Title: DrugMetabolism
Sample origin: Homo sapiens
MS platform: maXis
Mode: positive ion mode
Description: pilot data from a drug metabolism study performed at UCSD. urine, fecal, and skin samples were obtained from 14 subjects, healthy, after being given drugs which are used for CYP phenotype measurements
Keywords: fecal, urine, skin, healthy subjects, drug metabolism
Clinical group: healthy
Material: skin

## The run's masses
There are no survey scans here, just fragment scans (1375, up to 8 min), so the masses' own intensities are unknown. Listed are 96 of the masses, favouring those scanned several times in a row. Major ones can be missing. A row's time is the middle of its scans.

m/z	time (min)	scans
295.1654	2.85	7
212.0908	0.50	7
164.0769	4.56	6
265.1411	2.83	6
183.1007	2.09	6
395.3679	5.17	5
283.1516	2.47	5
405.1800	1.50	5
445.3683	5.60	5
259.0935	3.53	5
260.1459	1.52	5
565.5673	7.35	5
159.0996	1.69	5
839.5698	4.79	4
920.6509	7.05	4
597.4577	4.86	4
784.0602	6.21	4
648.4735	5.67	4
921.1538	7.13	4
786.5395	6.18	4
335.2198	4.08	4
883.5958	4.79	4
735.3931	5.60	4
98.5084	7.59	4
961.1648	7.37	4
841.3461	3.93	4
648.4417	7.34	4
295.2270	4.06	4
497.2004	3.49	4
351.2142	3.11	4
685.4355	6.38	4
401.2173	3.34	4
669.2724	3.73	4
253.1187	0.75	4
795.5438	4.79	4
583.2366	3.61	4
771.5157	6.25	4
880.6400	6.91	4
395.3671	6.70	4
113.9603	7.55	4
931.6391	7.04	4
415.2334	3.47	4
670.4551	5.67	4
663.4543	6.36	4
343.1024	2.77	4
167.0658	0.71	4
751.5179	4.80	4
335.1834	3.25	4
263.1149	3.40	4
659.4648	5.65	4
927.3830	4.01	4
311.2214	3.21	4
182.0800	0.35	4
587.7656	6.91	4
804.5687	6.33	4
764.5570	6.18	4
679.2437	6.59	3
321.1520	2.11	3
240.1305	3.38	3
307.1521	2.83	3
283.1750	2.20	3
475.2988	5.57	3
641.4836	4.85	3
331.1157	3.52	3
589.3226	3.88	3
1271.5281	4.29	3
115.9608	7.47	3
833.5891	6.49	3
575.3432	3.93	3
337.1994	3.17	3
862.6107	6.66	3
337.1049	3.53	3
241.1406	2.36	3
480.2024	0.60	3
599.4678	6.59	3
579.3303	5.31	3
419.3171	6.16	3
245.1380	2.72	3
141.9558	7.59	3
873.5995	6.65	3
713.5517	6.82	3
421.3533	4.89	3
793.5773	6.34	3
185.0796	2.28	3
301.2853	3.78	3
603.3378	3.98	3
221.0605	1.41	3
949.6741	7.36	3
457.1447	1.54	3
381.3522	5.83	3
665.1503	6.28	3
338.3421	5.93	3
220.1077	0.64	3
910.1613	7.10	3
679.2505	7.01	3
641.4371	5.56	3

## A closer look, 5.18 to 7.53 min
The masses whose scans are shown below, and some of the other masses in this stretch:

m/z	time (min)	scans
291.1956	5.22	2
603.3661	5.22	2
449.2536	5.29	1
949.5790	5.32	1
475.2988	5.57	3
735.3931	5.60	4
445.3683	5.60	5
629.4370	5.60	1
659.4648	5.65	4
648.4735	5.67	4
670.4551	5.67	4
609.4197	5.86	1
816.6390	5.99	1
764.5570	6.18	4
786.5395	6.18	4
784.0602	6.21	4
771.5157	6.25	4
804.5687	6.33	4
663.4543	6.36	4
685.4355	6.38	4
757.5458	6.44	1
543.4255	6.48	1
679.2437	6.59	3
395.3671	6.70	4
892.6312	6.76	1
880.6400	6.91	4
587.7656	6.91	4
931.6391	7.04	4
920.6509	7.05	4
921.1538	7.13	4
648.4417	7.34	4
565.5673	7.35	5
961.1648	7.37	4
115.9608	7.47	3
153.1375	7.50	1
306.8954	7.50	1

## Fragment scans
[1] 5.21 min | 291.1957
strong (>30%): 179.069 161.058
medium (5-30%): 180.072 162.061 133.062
Level 2: Octinoxate | C18H26O3 | [M+H]+ | CCCCC(CC)COC(=O)C=Cc1ccc(OC)cc1.
Assigned peaks:
179.069 C10H11O3+
161.058 C10H9O2+

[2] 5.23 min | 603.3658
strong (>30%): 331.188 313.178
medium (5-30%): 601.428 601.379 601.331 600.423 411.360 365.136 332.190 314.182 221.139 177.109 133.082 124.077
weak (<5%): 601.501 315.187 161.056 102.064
Comes out with scan 1, and together they fit one molecule, C18H26O3, as [M+H]+ there and [2M+Na]+ here. So this ion is probably C36H52NaO6+.
Assigned peaks:
161.056 C8H10NaO2+

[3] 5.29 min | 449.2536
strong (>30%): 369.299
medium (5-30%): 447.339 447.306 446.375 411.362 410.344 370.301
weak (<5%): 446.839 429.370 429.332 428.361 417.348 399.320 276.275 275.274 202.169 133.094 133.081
[M+Na]+ of C20H42O7S; probably 2-[2-(2-tetradecoxyethoxy)ethoxy]ethyl hydrogen sulfate, CCCCCCCCCCCCCCOCCOCCOCCOS(=O)(=O)O or a near isomer. (p = 0.74). Likely class: Organic sulfuric acids and derivatives. A better scan would help confirm this.
Assigned peaks:
369.299 C20H42NaO4+

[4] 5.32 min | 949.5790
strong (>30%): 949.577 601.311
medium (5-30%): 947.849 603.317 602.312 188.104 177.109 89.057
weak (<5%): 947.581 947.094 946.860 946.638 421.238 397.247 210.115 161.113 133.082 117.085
A weak lead: PI 41:5, C50H87O13P, [M+Na]+. (p = 0.51)

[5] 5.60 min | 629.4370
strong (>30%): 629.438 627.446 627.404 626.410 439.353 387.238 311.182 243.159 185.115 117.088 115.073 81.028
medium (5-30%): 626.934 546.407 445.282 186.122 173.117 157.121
Unassigned.

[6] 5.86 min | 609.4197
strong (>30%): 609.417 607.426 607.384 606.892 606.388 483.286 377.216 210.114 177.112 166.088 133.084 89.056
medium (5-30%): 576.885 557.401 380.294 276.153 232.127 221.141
Unknown.

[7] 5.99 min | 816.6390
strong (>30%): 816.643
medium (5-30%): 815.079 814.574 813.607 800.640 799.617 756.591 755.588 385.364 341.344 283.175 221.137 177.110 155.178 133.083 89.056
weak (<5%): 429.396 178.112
Likely formula C42H86O13 ([M+NH4]+, ion C42H90NO13+).

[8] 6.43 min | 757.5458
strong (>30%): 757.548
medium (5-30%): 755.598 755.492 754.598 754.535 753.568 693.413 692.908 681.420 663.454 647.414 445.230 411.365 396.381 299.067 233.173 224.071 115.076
Best ion formula, uncertain: C40H78NaO11+. This ion alone may not settle the call.

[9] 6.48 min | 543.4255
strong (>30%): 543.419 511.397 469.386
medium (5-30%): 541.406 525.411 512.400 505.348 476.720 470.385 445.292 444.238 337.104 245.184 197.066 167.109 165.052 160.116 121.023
Mass differences fit H2O to 525.411, CH4O to 511.397.

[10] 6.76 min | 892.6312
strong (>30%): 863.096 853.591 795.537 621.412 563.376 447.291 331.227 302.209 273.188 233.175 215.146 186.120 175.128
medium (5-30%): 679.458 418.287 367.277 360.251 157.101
Small ions: 157.101 C12H13+.

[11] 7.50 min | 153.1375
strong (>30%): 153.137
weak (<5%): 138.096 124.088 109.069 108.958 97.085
Best ion formula, uncertain: C9H17N2+. A better scan would help confirm this.

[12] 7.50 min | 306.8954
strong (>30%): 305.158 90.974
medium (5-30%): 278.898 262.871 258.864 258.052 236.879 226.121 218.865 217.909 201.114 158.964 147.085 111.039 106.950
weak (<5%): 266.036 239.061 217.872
Likely inorganic or metal-containing ion. A better scan would help confirm this. (p = 0.77)

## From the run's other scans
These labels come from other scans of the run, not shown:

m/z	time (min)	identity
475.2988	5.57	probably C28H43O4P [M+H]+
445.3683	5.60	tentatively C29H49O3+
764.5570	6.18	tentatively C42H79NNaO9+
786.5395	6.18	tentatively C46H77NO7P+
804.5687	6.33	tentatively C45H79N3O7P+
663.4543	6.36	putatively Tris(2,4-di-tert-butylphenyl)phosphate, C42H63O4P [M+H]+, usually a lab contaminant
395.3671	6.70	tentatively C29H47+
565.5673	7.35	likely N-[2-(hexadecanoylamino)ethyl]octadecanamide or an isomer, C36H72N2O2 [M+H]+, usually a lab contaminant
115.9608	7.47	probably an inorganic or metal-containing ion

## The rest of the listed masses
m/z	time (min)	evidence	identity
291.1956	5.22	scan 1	putatively Octinoxate, C18H26O3 [M+H]+, usually a lab contaminant
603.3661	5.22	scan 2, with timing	probably [2M+Na]+ of the molecule that gives 291.1956 (putatively Octinoxate), usually a lab contaminant
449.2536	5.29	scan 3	likely 2-[2-(2-tetradecoxyethoxy)ethoxy]ethyl hydrogen sulfate or an isomer, C20H42O7S [M+Na]+, usually a lab contaminant
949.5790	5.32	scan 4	tentatively PI 41:5, C50H87O13P [M+Na]+
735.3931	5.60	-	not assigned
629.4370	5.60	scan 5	not assigned
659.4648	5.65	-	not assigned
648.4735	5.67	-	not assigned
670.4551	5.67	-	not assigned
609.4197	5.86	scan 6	not assigned
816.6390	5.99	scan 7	probably C42H86O13 [M+NH4]+
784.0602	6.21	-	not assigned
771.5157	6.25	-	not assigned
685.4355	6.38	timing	probably [M+Na]+ of the molecule that gives 663.4543 (putatively Tris(2,4-di-tert-butylphenyl)phosphate), usually a lab contaminant
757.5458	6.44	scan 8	tentatively C40H78NaO11+
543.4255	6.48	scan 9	not assigned
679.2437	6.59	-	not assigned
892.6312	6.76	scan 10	not assigned
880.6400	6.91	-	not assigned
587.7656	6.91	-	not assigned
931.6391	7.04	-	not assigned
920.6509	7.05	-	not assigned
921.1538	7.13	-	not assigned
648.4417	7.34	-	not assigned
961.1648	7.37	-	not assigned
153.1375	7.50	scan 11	tentatively C9H17N2+
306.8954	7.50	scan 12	probably an inorganic or metal-containing ion

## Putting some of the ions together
- At 5.22 min, 2 masses probably come from one molecule, putatively Octinoxate (C18H26O3), usually a lab contaminant: 291.1956 [M+H]+ and 603.3661 [2M+Na]+.
- At 6.36 min, 2 masses probably come from one molecule, putatively Tris(2,4-di-tert-butylphenyl)phosphate (C42H63O4P), usually a lab contaminant: 663.4543 [M+H]+ and 685.4355 [M+Na]+.